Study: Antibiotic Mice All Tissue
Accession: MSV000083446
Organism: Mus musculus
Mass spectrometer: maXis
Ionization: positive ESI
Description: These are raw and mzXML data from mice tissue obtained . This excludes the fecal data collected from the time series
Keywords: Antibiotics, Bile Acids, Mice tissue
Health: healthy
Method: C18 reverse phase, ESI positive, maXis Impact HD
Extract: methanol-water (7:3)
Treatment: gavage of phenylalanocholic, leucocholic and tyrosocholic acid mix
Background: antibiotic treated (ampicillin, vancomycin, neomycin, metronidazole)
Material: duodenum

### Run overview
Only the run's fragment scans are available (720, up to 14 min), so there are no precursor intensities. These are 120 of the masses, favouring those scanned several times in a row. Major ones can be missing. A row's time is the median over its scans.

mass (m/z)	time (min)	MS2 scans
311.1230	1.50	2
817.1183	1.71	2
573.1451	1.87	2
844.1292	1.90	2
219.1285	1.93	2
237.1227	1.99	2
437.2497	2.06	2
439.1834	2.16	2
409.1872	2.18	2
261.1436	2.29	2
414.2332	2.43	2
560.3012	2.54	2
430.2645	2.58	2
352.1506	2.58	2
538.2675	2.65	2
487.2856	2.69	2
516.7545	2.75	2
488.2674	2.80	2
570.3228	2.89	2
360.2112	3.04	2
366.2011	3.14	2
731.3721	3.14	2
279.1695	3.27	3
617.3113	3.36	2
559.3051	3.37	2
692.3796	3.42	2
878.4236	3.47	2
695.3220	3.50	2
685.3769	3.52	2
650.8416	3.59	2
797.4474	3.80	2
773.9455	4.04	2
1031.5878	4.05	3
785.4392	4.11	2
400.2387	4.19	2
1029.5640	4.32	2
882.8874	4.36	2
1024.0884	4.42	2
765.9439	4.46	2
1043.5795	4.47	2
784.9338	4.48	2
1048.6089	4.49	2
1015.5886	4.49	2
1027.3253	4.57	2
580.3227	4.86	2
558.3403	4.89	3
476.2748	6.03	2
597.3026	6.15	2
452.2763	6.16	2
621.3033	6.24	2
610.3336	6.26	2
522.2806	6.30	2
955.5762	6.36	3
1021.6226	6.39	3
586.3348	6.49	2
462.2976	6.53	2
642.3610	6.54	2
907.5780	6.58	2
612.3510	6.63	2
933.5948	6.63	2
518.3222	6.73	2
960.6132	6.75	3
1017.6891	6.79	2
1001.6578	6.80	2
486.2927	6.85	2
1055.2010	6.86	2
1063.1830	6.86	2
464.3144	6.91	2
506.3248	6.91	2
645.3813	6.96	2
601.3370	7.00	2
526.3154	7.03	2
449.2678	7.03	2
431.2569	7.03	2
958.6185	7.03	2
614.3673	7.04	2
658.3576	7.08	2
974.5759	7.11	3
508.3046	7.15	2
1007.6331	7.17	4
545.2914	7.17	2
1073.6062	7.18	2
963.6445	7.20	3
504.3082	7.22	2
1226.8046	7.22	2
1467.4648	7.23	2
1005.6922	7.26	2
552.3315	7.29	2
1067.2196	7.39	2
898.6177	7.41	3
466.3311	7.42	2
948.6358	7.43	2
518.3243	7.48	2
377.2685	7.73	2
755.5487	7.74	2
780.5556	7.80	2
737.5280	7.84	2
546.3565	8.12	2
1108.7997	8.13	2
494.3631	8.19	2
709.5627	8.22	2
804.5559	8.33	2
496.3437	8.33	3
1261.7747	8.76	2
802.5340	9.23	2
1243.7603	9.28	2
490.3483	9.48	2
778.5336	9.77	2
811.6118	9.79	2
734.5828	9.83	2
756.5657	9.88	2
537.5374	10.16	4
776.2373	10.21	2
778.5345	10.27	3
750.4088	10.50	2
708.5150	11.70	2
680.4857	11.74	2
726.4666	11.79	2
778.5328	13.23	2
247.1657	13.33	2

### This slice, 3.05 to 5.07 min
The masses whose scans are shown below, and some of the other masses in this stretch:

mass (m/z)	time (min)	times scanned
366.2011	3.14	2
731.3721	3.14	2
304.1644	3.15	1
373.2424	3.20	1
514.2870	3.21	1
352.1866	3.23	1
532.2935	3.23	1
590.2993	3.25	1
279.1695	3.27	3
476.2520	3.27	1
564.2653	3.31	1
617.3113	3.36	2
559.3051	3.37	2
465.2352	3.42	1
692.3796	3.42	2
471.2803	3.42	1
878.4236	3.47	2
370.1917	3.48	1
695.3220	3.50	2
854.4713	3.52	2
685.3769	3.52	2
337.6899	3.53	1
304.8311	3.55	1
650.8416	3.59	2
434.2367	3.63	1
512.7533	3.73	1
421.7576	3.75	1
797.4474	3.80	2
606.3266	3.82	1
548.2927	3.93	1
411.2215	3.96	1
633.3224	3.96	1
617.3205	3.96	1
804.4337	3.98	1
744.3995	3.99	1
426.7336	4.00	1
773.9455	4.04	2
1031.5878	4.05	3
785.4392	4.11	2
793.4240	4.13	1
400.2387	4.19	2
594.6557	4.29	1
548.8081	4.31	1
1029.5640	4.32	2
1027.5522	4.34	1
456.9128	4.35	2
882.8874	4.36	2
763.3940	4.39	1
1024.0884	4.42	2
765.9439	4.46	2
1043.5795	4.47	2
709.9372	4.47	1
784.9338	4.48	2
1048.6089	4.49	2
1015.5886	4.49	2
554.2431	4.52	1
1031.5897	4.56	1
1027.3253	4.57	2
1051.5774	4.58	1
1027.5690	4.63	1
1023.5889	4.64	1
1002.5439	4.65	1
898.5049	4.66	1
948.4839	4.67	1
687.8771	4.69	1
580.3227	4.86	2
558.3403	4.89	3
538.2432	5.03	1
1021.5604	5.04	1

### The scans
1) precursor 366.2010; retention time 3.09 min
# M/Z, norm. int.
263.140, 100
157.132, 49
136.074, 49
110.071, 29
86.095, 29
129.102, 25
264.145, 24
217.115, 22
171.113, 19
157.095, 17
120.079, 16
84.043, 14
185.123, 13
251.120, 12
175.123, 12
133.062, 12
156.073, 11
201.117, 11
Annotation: Fragments with one fitting formula: 86.095 C5H12N+. Often a marker: 86.095 (leucine or isoleucine immonium); isomers are possible. No formula scored well. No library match.

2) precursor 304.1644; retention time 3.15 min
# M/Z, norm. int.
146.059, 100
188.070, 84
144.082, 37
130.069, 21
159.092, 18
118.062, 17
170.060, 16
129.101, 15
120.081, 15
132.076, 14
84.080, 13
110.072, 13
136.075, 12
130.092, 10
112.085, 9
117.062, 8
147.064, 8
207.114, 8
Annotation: [M+H]+ of C16H21N3O3; a weak lead is Val-trp, CC(C)C(N)C(=O)NC(Cc1c[nH]c2ccccc12)C(=O)O or something close to it. Estimated probability 0.58. Class: Carboxylic acids and derivatives.

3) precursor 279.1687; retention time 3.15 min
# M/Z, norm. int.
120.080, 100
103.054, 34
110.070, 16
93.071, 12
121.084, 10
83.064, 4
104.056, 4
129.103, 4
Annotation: [M+H]+ of C15H22N2O3; a weak lead is 2-[[(2S)-2-amino-3-phenylpropanoyl]amino]hexanoic acid, CCCCC(NC(=O)C(N)Cc1ccccc1)C(=O)O or something close to it. Estimated probability 0.52. Class: Carboxylic acids and derivatives.

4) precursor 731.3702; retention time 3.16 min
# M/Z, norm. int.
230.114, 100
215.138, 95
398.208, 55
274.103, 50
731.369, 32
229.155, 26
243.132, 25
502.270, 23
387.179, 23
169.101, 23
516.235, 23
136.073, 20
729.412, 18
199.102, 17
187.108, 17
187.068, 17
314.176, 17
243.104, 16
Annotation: No formula scored well. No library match.

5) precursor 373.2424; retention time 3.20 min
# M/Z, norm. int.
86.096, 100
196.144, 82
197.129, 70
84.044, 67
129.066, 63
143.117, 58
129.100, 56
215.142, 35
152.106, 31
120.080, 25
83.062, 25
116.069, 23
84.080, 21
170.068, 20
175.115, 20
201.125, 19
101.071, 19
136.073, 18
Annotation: Fragments with one fitting formula: 116.069 C5H10NO2+, 101.071 C4H9N2O+, 86.096 C5H12N+, 84.080 C5H10N+, 83.062 C4H7N2+. Often a marker: 86.096 (leucine or isoleucine immonium), 84.080 (lysine or pipecolate immonium); isomers are possible. No formula scored well. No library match.

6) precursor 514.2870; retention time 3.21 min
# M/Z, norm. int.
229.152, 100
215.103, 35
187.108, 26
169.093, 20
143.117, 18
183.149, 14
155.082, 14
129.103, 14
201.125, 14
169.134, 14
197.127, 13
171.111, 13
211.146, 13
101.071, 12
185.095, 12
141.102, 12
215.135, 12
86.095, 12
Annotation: Fragments with one fitting formula: 101.071 C4H9N2O+, 86.095 C5H12N+. No formula scored well. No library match.

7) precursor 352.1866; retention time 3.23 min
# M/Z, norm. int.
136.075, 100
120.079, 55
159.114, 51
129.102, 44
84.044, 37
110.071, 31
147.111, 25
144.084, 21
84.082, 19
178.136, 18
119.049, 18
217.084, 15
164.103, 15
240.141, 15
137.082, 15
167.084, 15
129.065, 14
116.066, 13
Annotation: [M+H]+ of C17H25N3O5; a weak lead is Val-Ser-Phe, CC(C)C(N)C(=O)NC(CO)C(=O)NC(Cc1ccccc1)C(=O)O or something close to it. A better scan would help confirm this. Estimated probability 0.51.

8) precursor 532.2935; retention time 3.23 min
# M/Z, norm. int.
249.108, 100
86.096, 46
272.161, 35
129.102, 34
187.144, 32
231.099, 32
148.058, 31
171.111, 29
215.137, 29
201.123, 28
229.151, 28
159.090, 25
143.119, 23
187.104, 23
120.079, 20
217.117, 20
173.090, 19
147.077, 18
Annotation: Fragments with one fitting formula: 86.096 C5H12N+. Often a marker: 86.096 (leucine or isoleucine immonium); isomers are possible. No formula scored well. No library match.

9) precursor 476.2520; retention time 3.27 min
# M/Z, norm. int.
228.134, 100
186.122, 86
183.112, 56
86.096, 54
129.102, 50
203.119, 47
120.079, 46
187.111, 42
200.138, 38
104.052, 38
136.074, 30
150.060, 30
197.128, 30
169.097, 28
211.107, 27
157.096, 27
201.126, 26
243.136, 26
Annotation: Fragments with one fitting formula: 86.096 C5H12N+. Often a marker: 86.096 (leucine or isoleucine immonium); isomers are possible. No formula scored well. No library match.

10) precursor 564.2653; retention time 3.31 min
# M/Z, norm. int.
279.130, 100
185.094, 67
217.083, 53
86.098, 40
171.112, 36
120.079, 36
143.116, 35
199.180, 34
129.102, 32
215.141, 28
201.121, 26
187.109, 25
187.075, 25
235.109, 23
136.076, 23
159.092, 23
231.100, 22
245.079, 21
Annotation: Tentative composition C24H39N5NaO9+. This ion alone may not settle the call. Estimated probability 0.87.

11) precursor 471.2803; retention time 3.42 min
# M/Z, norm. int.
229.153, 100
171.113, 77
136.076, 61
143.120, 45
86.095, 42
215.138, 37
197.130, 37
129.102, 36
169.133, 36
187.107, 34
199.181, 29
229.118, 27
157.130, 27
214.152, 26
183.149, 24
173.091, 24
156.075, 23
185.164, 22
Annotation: Fragments with one fitting formula: 86.095 C5H12N+. Often a marker: 86.095 (leucine or isoleucine immonium); isomers are possible. No formula scored well. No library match.

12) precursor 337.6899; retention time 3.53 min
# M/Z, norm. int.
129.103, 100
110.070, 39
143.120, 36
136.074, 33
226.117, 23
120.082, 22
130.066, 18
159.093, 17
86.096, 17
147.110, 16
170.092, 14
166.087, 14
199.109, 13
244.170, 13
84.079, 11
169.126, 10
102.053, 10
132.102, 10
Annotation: Fragments with one fitting formula: 86.096 C5H12N+, 84.079 C5H10N+. Often a marker: 86.096 (leucine or isoleucine immonium); isomers are possible. No formula scored well. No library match.

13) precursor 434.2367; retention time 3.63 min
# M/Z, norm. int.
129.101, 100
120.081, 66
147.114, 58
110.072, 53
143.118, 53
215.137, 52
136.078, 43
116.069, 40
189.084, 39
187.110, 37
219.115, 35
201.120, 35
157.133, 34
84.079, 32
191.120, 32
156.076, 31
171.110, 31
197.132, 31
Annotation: Fragments with one fitting formula: 116.069 C5H10NO2+, 84.079 C5H10N+. Often a marker: 84.079 (lysine or pipecolate immonium); isomers are possible. No formula scored well. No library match.

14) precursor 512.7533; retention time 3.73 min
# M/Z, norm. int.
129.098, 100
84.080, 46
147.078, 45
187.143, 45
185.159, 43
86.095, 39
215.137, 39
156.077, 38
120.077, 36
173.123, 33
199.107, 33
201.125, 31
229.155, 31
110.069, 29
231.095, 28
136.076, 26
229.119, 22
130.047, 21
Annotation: Fragments with one fitting formula: 86.095 C5H12N+, 84.080 C5H10N+. Often a marker: 86.095 (leucine or isoleucine immonium), 84.080 (lysine or pipecolate immonium); isomers are possible. No formula scored well. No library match.

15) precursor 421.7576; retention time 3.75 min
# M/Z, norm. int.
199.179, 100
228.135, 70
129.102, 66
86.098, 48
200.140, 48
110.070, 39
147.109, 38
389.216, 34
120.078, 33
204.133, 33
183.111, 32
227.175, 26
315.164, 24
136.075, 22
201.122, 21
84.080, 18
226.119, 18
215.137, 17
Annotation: Fragments with one fitting formula: 86.098 C5H12N+, 84.080 C5H10N+. Often a marker: 86.098 (leucine or isoleucine immonium), 84.080 (lysine or pipecolate immonium); isomers are possible. No formula scored well. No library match.

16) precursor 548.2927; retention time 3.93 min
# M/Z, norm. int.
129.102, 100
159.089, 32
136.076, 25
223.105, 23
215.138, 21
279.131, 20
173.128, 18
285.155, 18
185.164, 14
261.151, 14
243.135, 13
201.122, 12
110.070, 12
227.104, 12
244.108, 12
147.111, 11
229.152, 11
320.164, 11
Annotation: Fragments with one fitting formula: 147.111 C6H15N2O2+. No formula scored well. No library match.

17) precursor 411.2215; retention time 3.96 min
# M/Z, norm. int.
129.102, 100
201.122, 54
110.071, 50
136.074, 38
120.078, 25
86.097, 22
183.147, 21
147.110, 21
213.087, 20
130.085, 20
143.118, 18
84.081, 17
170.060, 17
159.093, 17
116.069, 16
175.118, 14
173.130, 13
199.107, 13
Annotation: Fragments with one fitting formula: 116.069 C5H10NO2+, 86.097 C5H12N+, 84.081 C5H10N+. Often a marker: 86.097 (leucine or isoleucine immonium), 84.081 (lysine or pipecolate immonium); isomers are possible. No formula scored well. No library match.

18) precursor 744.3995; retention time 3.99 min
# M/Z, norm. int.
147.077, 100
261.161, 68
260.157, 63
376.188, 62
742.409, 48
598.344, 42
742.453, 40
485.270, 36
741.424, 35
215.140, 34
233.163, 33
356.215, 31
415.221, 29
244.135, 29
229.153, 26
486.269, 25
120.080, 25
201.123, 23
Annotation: Mass differences fit C6H10O4 to 598.344. No formula scored well. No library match.

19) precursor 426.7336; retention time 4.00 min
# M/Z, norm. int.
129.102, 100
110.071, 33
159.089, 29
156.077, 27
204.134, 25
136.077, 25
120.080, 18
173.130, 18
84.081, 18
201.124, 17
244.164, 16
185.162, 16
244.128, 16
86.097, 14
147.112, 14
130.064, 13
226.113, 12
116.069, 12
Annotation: Fragments with one fitting formula: 116.069 C5H10NO2+, 86.097 C5H12N+, 84.081 C5H10N+. Often a marker: 84.081 (lysine or pipecolate immonium); isomers are possible. No formula scored well. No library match.

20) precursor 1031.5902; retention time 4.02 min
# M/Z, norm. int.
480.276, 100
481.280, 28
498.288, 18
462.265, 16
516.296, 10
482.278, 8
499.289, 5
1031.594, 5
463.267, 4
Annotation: The ion is C52H91N2O14S2+. Estimated probability 1.00. Class: Steroids and steroid derivatives.

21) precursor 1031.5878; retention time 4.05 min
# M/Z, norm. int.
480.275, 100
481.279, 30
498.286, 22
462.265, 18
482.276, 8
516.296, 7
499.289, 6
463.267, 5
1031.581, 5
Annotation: The ion is C52H91N2O14S2+. Estimated probability 1.00. Class: Steroids and steroid derivatives.

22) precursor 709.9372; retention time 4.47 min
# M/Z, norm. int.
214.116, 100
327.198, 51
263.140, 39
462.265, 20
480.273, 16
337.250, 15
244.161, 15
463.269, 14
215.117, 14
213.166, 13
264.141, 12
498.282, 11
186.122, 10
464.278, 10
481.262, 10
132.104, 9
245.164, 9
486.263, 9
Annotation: Fragments with one fitting formula: 132.104 C6H14NO2+. No formula scored well. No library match.

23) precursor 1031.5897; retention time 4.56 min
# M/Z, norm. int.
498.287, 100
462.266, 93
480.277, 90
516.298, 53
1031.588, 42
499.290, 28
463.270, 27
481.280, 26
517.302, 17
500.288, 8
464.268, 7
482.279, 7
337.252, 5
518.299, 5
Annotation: The ion is C52H91N2O14S2+. Estimated probability 1.00. Class: Steroids and steroid derivatives.

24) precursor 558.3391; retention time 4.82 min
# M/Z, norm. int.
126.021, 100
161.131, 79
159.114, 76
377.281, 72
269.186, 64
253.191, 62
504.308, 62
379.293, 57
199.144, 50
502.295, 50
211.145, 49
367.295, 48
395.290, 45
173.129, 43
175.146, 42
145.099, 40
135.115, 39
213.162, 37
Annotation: Mass differences fit 3 H2O to 504.308. C29H52NO7S+; most likely C29H51NO7S as [M+H]+. No structure assigned. Estimated probability 0.86. Class: Steroids and steroid derivatives.
Ranked candidates for C29H51NO7S [M+H]+:
  CC(CCCC(C)C1CCC2C3C(O)CC4CC(O)CC(O)C4(C)C3CCC12C)C(=O)NCCS(=O)(=O)O (0.08)
  CC(CCCC(C)C1CCC2C3C(O)CC4CC(O)CCC4(C)C3CC(O)C12C)C(=O)NCCS(=O)(=O)O (0.04)
  something else (0.88)

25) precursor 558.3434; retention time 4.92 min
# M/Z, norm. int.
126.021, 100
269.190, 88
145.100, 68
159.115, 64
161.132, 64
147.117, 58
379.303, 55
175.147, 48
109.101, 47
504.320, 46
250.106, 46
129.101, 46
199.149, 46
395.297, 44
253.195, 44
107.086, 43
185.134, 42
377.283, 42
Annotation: C29H52NO7S+; most likely C29H51NO7S as [M+H]+. No structure assigned. Estimated probability 0.85. Class: Steroids and steroid derivatives.
Ranked candidates for C29H51NO7S [M+H]+:
  CC(CCCC(C)C1CCC2C3C(O)CC4CC(O)CC(O)C4(C)C3CCC12C)C(=O)NCCS(=O)(=O)O (0.08)
  CC(CCCC(C)C1CCC2C3C(O)CC4CC(O)CCC4(C)C3CC(O)C12C)C(=O)NCCS(=O)(=O)O (0.04)
  something else (0.88)

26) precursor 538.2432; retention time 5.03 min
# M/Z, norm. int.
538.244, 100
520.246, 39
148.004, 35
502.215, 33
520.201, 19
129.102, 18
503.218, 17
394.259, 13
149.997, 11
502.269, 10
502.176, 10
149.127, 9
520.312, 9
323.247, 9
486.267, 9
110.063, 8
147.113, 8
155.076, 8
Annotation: Mass differences fit HCl to 502.269. No formula scored well. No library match.

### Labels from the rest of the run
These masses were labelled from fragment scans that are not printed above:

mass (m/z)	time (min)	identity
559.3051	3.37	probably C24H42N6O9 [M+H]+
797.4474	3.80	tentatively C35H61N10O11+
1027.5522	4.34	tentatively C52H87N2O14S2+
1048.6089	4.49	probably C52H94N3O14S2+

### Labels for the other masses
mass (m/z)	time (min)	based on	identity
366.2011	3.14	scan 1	unknown
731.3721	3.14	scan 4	unknown
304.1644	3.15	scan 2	tentatively Val-trp or an isomer, C16H21N3O3 [M+H]+
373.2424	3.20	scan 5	unknown
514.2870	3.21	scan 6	unknown
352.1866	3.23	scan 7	tentatively Val-Ser-Phe or an isomer, C17H25N3O5 [M+H]+
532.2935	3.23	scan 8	unknown
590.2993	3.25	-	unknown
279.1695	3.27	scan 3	tentatively 2-[[(2S)-2-amino-3-phenylpropanoyl]amino]hexanoic acid or an isomer, C15H22N2O3 [M+H]+
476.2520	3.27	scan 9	unknown
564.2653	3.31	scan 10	tentatively C24H39N5NaO9+
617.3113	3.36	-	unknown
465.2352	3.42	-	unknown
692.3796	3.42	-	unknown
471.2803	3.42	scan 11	unknown
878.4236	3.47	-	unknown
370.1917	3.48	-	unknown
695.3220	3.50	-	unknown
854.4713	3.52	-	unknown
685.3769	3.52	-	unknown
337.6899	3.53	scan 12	unknown
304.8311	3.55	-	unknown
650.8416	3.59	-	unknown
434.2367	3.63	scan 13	unknown
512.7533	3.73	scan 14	unknown
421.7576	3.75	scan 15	unknown
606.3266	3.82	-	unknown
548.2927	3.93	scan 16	unknown
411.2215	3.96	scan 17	unknown
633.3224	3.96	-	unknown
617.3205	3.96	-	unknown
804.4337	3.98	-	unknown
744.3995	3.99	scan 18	unknown
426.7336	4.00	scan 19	unknown
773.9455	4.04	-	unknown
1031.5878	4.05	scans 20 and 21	C52H91N2O14S2+
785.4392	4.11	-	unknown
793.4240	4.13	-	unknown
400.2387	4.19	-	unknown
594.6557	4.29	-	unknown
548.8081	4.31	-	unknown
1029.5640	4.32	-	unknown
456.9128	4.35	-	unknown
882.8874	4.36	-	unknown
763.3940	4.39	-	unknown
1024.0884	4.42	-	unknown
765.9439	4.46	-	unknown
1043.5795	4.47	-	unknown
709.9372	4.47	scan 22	unknown
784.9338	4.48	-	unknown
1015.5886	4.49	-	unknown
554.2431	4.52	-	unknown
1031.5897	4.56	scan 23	C52H91N2O14S2+
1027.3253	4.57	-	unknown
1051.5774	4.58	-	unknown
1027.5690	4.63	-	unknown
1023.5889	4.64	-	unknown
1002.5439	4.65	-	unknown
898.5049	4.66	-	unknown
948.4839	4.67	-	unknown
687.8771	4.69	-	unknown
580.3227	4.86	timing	probably [M+Na]+ of the molecule that gives 558.3403 (C29H51NO7S)
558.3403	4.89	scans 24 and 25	probably C29H51NO7S [M+H]+
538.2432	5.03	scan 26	unknown
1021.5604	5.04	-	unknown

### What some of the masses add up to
- At 4.89 min, 2 masses probably come from one molecule, C29H51NO7S: 558.3403 [M+H]+ and 580.3227 [M+Na]+.